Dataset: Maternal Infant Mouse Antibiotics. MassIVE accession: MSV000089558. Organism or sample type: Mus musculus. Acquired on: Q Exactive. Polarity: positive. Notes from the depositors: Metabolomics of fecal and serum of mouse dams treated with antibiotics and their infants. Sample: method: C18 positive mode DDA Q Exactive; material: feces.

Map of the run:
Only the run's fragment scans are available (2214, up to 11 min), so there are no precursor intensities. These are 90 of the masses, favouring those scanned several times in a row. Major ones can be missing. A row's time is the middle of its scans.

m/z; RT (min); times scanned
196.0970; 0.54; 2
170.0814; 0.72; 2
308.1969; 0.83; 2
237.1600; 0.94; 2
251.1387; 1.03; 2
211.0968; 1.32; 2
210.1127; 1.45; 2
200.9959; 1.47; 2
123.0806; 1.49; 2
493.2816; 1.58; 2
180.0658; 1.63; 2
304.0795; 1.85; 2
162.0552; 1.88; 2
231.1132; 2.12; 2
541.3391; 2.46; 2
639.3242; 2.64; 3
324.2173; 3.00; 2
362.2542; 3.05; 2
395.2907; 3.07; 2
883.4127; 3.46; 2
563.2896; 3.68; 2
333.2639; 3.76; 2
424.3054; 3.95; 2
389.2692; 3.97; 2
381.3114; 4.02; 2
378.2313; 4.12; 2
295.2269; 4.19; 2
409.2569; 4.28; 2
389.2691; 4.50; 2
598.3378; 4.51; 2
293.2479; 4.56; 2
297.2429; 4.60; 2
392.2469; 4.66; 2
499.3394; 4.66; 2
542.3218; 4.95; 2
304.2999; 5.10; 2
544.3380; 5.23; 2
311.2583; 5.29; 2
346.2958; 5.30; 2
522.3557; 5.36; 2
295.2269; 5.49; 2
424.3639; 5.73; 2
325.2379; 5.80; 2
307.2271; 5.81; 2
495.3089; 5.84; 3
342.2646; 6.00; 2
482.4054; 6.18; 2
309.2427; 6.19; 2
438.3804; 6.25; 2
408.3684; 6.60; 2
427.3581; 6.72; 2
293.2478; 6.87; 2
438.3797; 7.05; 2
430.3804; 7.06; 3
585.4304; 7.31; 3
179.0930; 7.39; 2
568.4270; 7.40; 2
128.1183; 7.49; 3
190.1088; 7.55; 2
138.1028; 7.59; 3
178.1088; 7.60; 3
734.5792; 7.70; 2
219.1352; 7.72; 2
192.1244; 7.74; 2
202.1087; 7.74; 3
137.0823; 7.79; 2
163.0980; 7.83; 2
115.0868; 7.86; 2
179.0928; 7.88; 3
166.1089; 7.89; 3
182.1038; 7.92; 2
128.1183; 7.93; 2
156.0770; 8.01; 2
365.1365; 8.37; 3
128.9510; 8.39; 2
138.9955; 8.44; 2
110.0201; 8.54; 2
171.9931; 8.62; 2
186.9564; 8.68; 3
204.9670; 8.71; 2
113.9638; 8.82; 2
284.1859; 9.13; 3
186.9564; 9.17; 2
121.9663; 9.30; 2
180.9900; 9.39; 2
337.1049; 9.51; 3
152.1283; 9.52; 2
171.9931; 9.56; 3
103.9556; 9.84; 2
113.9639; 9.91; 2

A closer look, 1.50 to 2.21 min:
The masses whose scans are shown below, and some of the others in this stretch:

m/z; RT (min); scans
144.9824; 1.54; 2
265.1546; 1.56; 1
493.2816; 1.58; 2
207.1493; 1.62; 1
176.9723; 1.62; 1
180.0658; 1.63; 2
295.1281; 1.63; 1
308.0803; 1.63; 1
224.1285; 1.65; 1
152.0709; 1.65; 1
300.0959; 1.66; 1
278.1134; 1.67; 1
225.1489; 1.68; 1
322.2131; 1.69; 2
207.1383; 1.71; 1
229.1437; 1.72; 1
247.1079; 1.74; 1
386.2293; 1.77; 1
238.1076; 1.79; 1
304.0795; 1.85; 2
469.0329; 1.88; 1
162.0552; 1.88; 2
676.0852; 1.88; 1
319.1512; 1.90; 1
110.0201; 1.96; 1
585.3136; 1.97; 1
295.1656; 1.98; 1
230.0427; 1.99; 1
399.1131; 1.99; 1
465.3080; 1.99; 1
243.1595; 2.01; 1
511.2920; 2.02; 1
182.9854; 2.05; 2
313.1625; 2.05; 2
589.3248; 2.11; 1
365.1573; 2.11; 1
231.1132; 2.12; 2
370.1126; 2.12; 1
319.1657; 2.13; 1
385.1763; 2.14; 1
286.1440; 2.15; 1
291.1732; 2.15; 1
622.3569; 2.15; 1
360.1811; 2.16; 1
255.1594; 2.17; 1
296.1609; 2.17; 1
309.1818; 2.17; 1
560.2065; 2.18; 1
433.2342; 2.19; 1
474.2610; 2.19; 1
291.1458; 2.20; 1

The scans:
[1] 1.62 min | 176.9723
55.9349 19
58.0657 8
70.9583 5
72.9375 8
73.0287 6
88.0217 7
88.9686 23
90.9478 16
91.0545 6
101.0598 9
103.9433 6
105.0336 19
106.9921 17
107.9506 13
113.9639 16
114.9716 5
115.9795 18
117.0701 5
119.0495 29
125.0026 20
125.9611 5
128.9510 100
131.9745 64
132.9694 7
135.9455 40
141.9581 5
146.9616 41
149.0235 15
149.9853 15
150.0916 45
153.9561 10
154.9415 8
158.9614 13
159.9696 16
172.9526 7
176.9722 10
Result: Likely inorganic or metal-containing ion. (p = 0.80)

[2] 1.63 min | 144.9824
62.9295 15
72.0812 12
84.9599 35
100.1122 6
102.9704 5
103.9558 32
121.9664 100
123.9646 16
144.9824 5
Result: Likely inorganic or metal-containing ion. (p = 0.80)

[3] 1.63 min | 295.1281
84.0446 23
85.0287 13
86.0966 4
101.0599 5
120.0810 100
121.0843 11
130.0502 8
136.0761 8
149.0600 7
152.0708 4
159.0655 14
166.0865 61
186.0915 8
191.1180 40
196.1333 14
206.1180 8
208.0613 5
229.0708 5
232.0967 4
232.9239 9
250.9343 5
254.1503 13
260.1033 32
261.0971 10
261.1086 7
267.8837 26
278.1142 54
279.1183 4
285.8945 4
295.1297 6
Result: [M+H]+ of C14H18N2O5; a weak lead is Glutamylphenylalanine, NC(CCC(=O)NC(Cc1ccccc1)C(=O)O)C(=O)O or something close to it. (p = 0.57).
Annotated peaks: 84.0446 = C4H6NO+ | 85.0287 = C4H5O2+ | 86.0966 = C5H12N+ | 101.0599 = C5H9O2+ (loss of C9H10N2O3) | 120.0810 = C8H10N+ (loss of C6H9NO5) | 130.0502 = C5H8NO3+ (loss of C9H11NO2) | 136.0761 = C8H10NO+ (loss of C6H9NO4) | 149.0600 = C9H9O2+ (loss of C5H10N2O3) | 152.0708 = C8H10NO2+ (loss of C6H9NO3) | 159.0655 = C7H11O4+ (loss of C7H8N2O) | 166.0865 = C9H12NO2+ (loss of C5H7NO3) | 186.0915 = C12H12NO+ (loss of C2H7NO4) | 191.1180 = C11H15N2O+ (loss of C3H4O4) | 196.1333 = C11H18NO2+ (loss of C3HNO3) | 206.1180 = C12H16NO2+ (loss of C2H3NO3) | 208.0613 = C10H10NO4+ (loss of C4H9NO) | 232.0967 = C13H14NO3+ (loss of CH5NO2) | 295.1297 = C14H19N2O5+ (precursor)
Chance of each structure for C14H18N2O5 [M+H]+: Glutamylphenylalanine, NC(CCC(=O)NC(Cc1ccccc1)C(=O)O)C(=O)O, p=0.18 | other, p=0.82

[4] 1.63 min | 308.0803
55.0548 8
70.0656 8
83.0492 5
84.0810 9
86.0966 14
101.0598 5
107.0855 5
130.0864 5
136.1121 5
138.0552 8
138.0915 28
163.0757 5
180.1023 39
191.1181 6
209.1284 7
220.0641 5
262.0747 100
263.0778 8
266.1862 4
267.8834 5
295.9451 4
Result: Ion formula probably C11H18NO7S+. This ion alone may not settle the call. (p = 0.62).
Annotated peaks: 55.0548 = C4H7+ | 70.0656 = C4H8N+ | 83.0492 = C5H7O+ | 84.0810 = C5H10N+ | 86.0966 = C5H12N+ | 101.0598 = C5H9O2+ | 107.0855 = C8H11+ | 130.0864 = C6H12NO2+ (loss of C5H6O5S) | 136.1121 = C9H14N+ (loss of C2H4O7S) | 138.0552 = C7H8NO2+ (loss of C4H10O5S) | 138.0915 = C8H12NO+ (loss of C3H6O6S) | 163.0757 = C10H11O2+ | 180.1023 = C10H14NO2+ (loss of CH4O5S) | 220.0641 = C8H14NO4S+ (loss of C3H4O3) | 262.0747 = C10H16NO5S+ (loss of CH2O2)

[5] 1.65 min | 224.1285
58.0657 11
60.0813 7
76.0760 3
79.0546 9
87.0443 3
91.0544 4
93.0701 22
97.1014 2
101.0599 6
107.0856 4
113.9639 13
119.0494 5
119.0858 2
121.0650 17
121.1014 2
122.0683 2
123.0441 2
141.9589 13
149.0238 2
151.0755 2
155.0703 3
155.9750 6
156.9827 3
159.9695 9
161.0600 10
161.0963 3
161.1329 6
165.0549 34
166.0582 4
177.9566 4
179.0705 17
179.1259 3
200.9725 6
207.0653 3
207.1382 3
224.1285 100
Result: Ion formula probably C12H18NO3+. (p = 0.79).
Annotated peaks: 58.0657 = C3H8N+ (loss of C9H10O3) | 60.0813 = C3H10N+ (loss of C9H8O3) | 76.0760 = C3H10NO+ (loss of C9H8O2) | 79.0546 = C6H7+ (loss of C6H11NO3) | 87.0443 = C4H7O2+ (loss of C8H11NO) | 91.0544 = C7H7+ (loss of C5H11NO3) | 93.0701 = C7H9+ (loss of C5H9NO3) | 97.1014 = C7H13+ (loss of C5H5NO3) | 101.0599 = C5H9O2+ (loss of C7H9NO) | 107.0856 = C8H11+ (loss of C4H7NO3) | 119.0494 = C8H7O+ (loss of C4H11NO2) | 119.0858 = C9H11+ (loss of C3H7NO3) | 121.0650 = C8H9O+ (loss of C4H9NO2) | 123.0441 = C7H7O2+ (loss of C5H11NO) | 151.0755 = C9H11O2+ (loss of C3H7NO) | 155.0703 = C8H11O3+ (loss of C4H7N) | 161.0600 = C10H9O2+ | 161.0963 = C11H13O+ (loss of CH5NO2) | 165.0549 = C9H9O3+ (loss of C3H9N) | 179.0705 = C10H11O3+ (loss of C2H7N) | 224.1285 = C12H18NO3+ (precursor)

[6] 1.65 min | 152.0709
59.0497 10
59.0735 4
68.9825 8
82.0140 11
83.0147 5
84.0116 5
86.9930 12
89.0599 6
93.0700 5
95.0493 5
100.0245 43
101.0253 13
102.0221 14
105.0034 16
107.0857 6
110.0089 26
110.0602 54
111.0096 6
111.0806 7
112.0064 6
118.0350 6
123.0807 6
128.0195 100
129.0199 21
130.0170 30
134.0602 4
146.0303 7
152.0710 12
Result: Composition C8H10NO2+; not identified further. Some main peaks are unassigned, so the spectrum may be mixed.

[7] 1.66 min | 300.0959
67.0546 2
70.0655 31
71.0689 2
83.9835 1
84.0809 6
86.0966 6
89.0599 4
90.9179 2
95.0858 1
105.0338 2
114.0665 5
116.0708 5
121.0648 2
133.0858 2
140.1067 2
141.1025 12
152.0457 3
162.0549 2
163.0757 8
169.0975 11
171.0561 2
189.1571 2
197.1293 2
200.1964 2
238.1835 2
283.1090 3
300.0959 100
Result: Likely formula C13H15N3O4 ([M+Na]+, ion C13H15N3NaO4+). This ion alone may not settle the call. (p = 0.80).
Annotated peaks: 67.0546 = C5H7+ | 70.0655 = C4H8N+ | 84.0809 = C5H10N+ | 86.0966 = C5H12N+ | 89.0599 = C4H9O2+ | 95.0858 = C7H11+ | 105.0338 = C7H5O+ (loss of C6H10N3NaO3) | 114.0665 = C4H8N3O+ (loss of C9H7NaO3) | 116.0708 = C5H10NO2+ (loss of C8H5N2NaO2) | 121.0648 = C8H9O+ (loss of C5H6N3NaO3) | 141.1025 = C7H13N2O+ (loss of C6H2NNaO3) | 152.0457 = C6H6N3O2+ (loss of C7H9NaO2) | 162.0549 = C9H8NO2+ (loss of C4H7N2NaO2) | 163.0757 = C10H11O2+ (loss of C3H4N3NaO2) | 169.0975 = C8H13N2O2+ (loss of C5H2NNaO2) | 171.0561 = C10H7N2O+ (loss of C3H8NNaO3) | 300.0959 = C13H15N3NaO4+ (precursor)

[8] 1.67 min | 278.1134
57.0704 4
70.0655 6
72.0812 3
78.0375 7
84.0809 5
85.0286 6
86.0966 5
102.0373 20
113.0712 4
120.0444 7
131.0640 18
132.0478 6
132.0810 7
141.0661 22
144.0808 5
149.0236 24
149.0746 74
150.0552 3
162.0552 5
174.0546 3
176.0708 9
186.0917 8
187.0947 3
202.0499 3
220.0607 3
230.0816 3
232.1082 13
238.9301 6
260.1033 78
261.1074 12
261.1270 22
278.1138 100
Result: Appears at about the same time as scan 7, and together they fit one molecule, C13H15N3O4, as [M+Na]+ there and [M+H]+ here. The ion is then C13H16N3O4+.
Annotated peaks: 57.0704 = C4H9+ | 70.0655 = C4H8N+ | 72.0812 = C4H10N+ | 84.0809 = C5H10N+ (loss of C8H6N2O4) | 85.0286 = C4H5O2+ (loss of C9H11N3O2) | 86.0966 = C5H12N+ (loss of C8H4N2O4) | 113.0712 = C5H9N2O+ (loss of C8H7NO3) | 120.0444 = C7H6NO+ (loss of C6H10N2O3) | 132.0810 = C9H10N+ (loss of C4H6N2O4) | 141.0661 = C6H9N2O2+ (loss of C7H7NO2) | 144.0808 = C10H10N+ (loss of C3H6N2O4) | 149.0236 = C8H5O3+ (loss of C5H11N3O) | 150.0552 = C8H8NO2+ (loss of C5H8N2O2) | 162.0552 = C9H8NO2+ (loss of C4H8N2O2) | 174.0546 = C10H8NO2+ (loss of C3H8N2O2) | 176.0708 = C10H10NO2+ (loss of C3H6N2O2) | 186.0917 = C12H12NO+ (loss of CH4N2O3) | 202.0499 = C11H8NO3+ (loss of C2H8N2O) | 220.0607 = C11H10NO4+ (loss of C2H6N2) | 232.1082 = C12H14N3O2+ (loss of CH2O2) | 260.1033 = C13H14N3O3+ (loss of H2O) | 278.1138 = C13H16N3O4+ (precursor)

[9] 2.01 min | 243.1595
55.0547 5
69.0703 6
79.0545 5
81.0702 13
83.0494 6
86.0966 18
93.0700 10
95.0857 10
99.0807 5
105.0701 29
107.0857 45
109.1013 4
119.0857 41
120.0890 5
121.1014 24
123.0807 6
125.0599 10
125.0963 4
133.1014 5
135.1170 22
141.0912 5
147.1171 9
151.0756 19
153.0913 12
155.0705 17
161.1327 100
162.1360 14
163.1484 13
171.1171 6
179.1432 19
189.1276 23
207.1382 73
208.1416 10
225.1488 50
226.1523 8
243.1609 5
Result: Best formula C13H22O4 as [M+H]+; not identified further.
Annotated peaks: 55.0547 = C4H7+ (loss of C9H16O4) | 69.0703 = C5H9+ (loss of C8H14O4) | 79.0545 = C6H7+ (loss of C7H16O4) | 81.0702 = C6H9+ (loss of C7H14O4) | 83.0494 = C5H7O+ (loss of C8H16O3) | 93.0700 = C7H9+ (loss of C6H14O4) | 95.0857 = C7H11+ (loss of C6H12O4) | 99.0807 = C6H11O+ (loss of C7H12O3) | 105.0701 = C8H9+ | 107.0857 = C8H11+ (loss of C5H12O4) | 109.1013 = C8H13+ (loss of C5H10O4) | 119.0857 = C9H11+ | 123.0807 = C8H11O+ (loss of C5H12O3) | 125.0599 = C7H9O2+ (loss of C6H14O2) | 125.0963 = C8H13O+ (loss of C5H10O3) | 133.1014 = C10H13+ | 135.1170 = C10H15+ (loss of C3H8O4) | 141.0912 = C8H13O2+ (loss of C5H10O2) | 147.1171 = C11H15+ | 153.0913 = C9H13O2+ (loss of C4H10O2) | 155.0705 = C8H11O3+ (loss of C5H12O) | 161.1327 = C12H17+ | 163.1484 = C12H19+ (loss of CH4O4) | 171.1171 = C13H15+ | 179.1432 = C12H19O+ (loss of CH2O2 + H2O) | 189.1276 = C13H17O+ (loss of 3 H2O) | 207.1382 = C13H19O2+ (loss of 2 H2O) | 225.1488 = C13H21O3+ (loss of H2O) | 243.1609 = C13H23O4+ (precursor)

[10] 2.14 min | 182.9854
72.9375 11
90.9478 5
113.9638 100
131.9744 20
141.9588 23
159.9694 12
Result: Likely inorganic or metal-containing ion. (p = 0.80)

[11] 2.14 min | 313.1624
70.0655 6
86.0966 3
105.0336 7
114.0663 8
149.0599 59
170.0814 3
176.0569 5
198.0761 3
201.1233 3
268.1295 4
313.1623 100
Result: Tentative formulas, best first: C12H21N6O4+, score 0.84. The first would be C12H20N6O4 as [M+H]+. Assuming C12H21N6O4+: assigned ions: 201.1233 C9H17N2O3+, 198.0761 C9H12NO4+, 170.0814 C8H12NO3+, 114.0663 C4H8N3O+, 105.0336 C7H5O+, 86.0966 C5H12N+, 70.0655 C4H8N+.

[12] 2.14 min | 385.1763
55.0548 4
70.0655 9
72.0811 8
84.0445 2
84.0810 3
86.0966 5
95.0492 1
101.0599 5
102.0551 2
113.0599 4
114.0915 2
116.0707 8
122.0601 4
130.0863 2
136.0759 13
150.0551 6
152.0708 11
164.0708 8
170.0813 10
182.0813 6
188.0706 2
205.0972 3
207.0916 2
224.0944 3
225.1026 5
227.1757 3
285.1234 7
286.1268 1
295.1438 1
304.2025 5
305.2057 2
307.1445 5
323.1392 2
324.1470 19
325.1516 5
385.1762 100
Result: Tentative formulas, best first: C21H25N2O5+, score 0.82. The first would be C21H24N2O5 as [M+H]+. Assuming C21H25N2O5+: assigned product ions: 323.1392 C19H19N2O3+, 307.1445 C19H19N2O2+, 295.1438 C18H19N2O2+, 285.1234 C16H17N2O3+, 225.1026 C14H13N2O+, 207.0916 C14H11N2+, 205.0972 C11H13N2O2+, 188.0706 C11H10NO2+, 182.0813 C9H12NO3+, 170.0813 C8H12NO3+, 164.0708 C9H10NO2+, 152.0708 C8H10NO2+, 150.0551 C8H8NO2+, 136.0759 C8H10NO+, 130.0863 C6H12NO2+, 122.0601 C7H8NO+, 116.0707 C5H10NO2+, 114.0915 C6H12NO+, 113.0599 C6H9O2+, 102.0551 C4H8NO2+, 101.0599 C5H9O2+, 95.0492 C6H7O+, 86.0966 C5H12N+, 84.0810 C5H10N+, 84.0445 C4H6NO+, 72.0811 C4H10N+, 70.0655 C4H8N+, 55.0548 C4H7+.

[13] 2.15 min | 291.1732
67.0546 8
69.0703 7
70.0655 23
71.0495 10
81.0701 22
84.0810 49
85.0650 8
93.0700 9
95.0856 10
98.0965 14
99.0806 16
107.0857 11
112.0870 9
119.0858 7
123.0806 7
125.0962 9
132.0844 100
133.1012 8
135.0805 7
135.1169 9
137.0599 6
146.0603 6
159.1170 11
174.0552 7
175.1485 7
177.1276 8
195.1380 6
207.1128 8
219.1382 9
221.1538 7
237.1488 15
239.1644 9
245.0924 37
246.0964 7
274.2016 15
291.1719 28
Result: Likely formula C13H26N2O3S ([M+H]+, ion C13H27N2O3S+). (p = 0.82). Likely class: Carboxylic acids and derivatives. This scan alone may not settle the call.
Annotated peaks: 67.0546 = C5H7+ | 69.0703 = C5H9+ | 70.0655 = C4H8N+ | 71.0495 = C4H7O+ | 81.0701 = C6H9+ | 84.0810 = C5H10N+ | 85.0650 = C5H9O+ | 93.0700 = C7H9+ | 95.0856 = C7H11+ (loss of C6H16N2O3S) | 98.0965 = C6H12N+ (loss of C7H15NO3S) | 99.0806 = C6H11O+ (loss of C7H16N2O2S) | 107.0857 = C8H11+ | 119.0858 = C9H11+ | 123.0806 = C8H11O+ | 125.0962 = C8H13O+ (loss of C5H14N2O2S) | 132.0844 = C6H14NS+ (loss of C7H13NO3) | 133.1012 = C10H13+ | 135.0805 = C9H11O+ | 135.1169 = C10H15+ | 137.0599 = C8H9O2+ | 146.0603 = C9H8NO+ | 159.1170 = C12H15+ | 177.1276 = C12H17O+ | 195.1380 = C12H19O2+ | 291.1719 = C13H27N2O3S+ (precursor)

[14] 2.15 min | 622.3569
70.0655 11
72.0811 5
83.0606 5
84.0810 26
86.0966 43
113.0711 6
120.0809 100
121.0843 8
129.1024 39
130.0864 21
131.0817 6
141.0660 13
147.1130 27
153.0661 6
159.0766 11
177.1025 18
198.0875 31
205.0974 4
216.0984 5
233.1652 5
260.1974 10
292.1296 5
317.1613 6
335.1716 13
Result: Likely formula C29H47N7O8 ([M+H]+, ion C29H48N7O8+). (p = 0.96). Likely class: Polypeptides.
Annotated peaks: 70.0655 = C4H8N+ | 72.0811 = C4H10N+ | 83.0606 = C4H7N2+ | 84.0810 = C5H10N+ | 86.0966 = C5H12N+ | 113.0711 = C5H9N2O+ | 120.0809 = C8H10N+ | 129.1024 = C6H13N2O+ | 130.0864 = C6H12NO2+ | 131.0817 = C5H11N2O2+ | 141.0660 = C6H9N2O2+ | 147.1130 = C6H15N2O2+ | 153.0661 = C7H9N2O2+ | 159.0766 = C6H11N2O3+ | 177.1025 = C10H13N2O+ | 198.0875 = C8H12N3O3+ | 205.0974 = C11H13N2O2+ | 216.0984 = C8H14N3O4+ | 233.1652 = C14H21N2O+ | 260.1974 = C12H26N3O3+ | 292.1296 = C14H18N3O4+ | 317.1613 = C16H21N4O3+ | 335.1716 = C16H23N4O4+
Chance of each structure for C29H47N7O8 [M+H]+: CC(C)CC(NC(=O)C(Cc1ccccc1)NC(=O)CNC(=O)C(CO)NC(=O)C(C)N)C(=O)NC(CCCCN)C(=O)O (in silico), p=0.11 | other, p=0.89

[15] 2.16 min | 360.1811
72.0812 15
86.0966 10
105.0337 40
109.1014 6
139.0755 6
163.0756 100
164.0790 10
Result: Tentatively Di(propylene glycol) dibenzoate, CC(COCC(C)OC(=O)c1ccccc1)OC(=O)c1ccccc1 (C20H22O5, [M+NH4]+). (p = 0.60). Likely class: Benzene and substituted derivatives.
Annotated peaks: 105.0337 = C7H5O+ | 109.1014 = C8H13+ | 139.0755 = C8H11O2+ | 163.0756 = C10H11O2+ (loss of C10H15NO3)
Chance of each structure for C20H22O5 [M+NH4]+: Di(propylene glycol) dibenzoate, CC(COCC(C)OC(=O)c1ccccc1)OC(=O)c1ccccc1, p=0.60 | 2-(2-benzoyloxypropoxy)propyl benzoate, CC(COC(=O)c1ccccc1)OCC(C)OC(=O)c1ccccc1, p=0.14 | 2-(1-benzoyloxypropan-2-yloxy)propyl benzoate, CC(COC(=O)c1ccccc1)OC(C)COC(=O)c1ccccc1, p=0.06 | 3-(3-benzoyloxypropoxy)propyl benzoate, O=C(OCCCOCCCOC(=O)c1ccccc1)c1ccccc1, p=0.04 | other, p=0.16

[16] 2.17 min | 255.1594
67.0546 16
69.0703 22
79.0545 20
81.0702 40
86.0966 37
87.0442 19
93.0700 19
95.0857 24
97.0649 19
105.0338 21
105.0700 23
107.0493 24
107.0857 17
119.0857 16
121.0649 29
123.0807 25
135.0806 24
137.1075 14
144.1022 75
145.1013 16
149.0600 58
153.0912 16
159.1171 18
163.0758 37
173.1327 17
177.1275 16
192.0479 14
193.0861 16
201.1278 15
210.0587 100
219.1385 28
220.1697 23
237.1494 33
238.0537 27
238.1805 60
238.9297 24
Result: Precursor loses H2O to 237.1494, 2 H2O to 219.1385, 3 H2O to 201.1278. By mass alone: 153.0912 C9H13O2+, 137.1075 C8H13N2+, 135.0806 C9H11O+, 123.0807 C8H11O+, 121.0649 C8H9O+, 119.0857 C9H11+, 107.0857 C8H11+, 107.0493 C7H7O+, 105.0700 C8H9+, 97.0649 C6H9O+, 95.0857 C7H11+, 93.0700 C7H9+, 87.0442 C4H7O2+, 86.0966 C5H12N+, 81.0702 C6H9+, 79.0545 C6H7+, 69.0703 C5H9+, 67.0546 C5H7+.

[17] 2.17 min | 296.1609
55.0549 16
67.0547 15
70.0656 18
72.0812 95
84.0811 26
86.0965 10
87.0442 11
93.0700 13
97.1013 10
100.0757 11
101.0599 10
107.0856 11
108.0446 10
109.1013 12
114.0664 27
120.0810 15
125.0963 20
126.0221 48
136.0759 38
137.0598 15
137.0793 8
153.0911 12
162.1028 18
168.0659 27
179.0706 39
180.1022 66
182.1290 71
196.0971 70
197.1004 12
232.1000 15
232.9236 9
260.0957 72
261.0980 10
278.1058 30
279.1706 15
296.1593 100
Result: By mass alone: 168.0659 C8H10NO3+, 162.1028 C9H12N3+, 137.0598 C8H9O2+, 136.0759 C8H10NO+, 125.0963 C8H13O+, 120.0810 C8H10N+, 114.0664 C4H8N3O+, 109.1013 C8H13+, 108.0446 C6H6NO+, 107.0856 C8H11+, 101.0599 C5H9O2+, 100.0757 C5H10NO+, 97.1013 C7H13+, 93.0700 C7H9+, 87.0442 C4H7O2+, 86.0965 C5H12N+, 84.0811 C5H10N+, 72.0812 C4H10N+, 70.0656 C4H8N+, 67.0547 C5H7+.

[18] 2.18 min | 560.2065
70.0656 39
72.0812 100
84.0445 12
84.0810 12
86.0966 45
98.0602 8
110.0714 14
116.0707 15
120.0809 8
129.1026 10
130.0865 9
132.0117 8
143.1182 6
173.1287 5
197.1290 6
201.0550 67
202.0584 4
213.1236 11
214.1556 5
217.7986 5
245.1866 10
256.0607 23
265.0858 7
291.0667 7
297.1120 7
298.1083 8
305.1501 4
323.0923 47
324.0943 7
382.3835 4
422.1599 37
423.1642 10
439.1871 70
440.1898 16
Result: By mass alone: 143.1182 C7H15N2O+, 130.0865 C6H12NO2+, 129.1026 C6H13N2O+, 120.0809 C8H10N+, 116.0707 C5H10NO2+, 110.0714 C5H8N3+, 98.0602 C5H8NO+, 86.0966 C5H12N+, 84.0810 C5H10N+, 84.0445 C4H6NO+, 72.0812 C4H10N+, 70.0656 C4H8N+. Tentative formulas, best first: C27H34N3O8S+, score 0.28.

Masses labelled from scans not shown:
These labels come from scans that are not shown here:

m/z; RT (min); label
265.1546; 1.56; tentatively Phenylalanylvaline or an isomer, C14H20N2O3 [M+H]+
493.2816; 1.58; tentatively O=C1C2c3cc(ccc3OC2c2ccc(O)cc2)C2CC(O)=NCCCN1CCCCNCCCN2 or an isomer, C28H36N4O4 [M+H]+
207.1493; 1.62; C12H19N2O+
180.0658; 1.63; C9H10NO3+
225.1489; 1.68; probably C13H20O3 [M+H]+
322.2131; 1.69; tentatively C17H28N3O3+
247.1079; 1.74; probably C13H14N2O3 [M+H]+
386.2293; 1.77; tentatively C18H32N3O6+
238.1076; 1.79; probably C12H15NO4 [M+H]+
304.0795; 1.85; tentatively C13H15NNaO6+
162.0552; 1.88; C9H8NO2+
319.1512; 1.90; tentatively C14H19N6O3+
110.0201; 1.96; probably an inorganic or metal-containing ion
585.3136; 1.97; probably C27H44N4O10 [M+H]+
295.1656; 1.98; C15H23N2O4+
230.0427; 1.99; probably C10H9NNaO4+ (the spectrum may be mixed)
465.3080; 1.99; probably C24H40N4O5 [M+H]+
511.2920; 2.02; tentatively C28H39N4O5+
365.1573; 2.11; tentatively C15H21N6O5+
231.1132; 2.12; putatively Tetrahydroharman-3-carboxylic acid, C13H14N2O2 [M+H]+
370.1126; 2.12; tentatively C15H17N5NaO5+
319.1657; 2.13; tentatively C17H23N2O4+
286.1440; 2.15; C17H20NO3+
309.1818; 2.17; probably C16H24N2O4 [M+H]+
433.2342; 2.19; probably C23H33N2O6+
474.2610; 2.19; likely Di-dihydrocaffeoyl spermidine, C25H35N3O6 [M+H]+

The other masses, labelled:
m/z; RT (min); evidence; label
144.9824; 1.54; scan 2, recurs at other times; probably an inorganic or metal-containing ion (perhaps background, or a peak's tail)
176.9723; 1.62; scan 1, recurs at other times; probably an inorganic or metal-containing ion (perhaps background, or a peak's tail)
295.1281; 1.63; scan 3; tentatively Glutamylphenylalanine or an isomer, C14H18N2O5 [M+H]+
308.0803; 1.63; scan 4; tentatively C11H18NO7S+
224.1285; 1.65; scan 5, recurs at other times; tentatively C12H18NO3+ (perhaps background, or a peak's tail)
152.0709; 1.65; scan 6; probably C8H10NO2+ (the spectrum may be mixed)
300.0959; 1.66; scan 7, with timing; probably [M+Na]+ of the molecule that gives 278.1134 (C13H15N3O4)
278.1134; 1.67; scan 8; probably C13H15N3O4 [M+H]+
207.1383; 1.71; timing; probably [M+H-H2O]+ of the molecule that gives 225.1489 (C13H20O3)
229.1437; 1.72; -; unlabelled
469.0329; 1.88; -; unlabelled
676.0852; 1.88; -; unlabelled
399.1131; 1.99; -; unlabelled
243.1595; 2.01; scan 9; probably C13H22O4 [M+H]+
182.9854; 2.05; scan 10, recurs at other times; probably an inorganic or metal-containing ion (perhaps background, or a peak's tail)
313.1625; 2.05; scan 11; unlabelled
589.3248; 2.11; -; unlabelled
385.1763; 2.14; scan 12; unlabelled
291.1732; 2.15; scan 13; probably C13H26N2O3S [M+H]+
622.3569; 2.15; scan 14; probably C29H47N7O8 [M+H]+
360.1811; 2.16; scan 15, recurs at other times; tentatively Di(propylene glycol) dibenzoate, C20H22O5 [M+NH4]+, usually a lab contaminant (perhaps background, or a peak's tail)
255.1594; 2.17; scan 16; unlabelled
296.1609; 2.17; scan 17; unlabelled
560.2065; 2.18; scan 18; unlabelled
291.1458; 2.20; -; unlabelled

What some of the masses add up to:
- At 1.67 min, 2 masses probably come from one molecule, C13H15N3O4: 278.1134 [M+H]+ and 300.0959 [M+Na]+.
- At 1.68 min, 2 masses probably come from one molecule, C13H20O3: 225.1489 [M+H]+ and 207.1383 [M+H-H2O]+.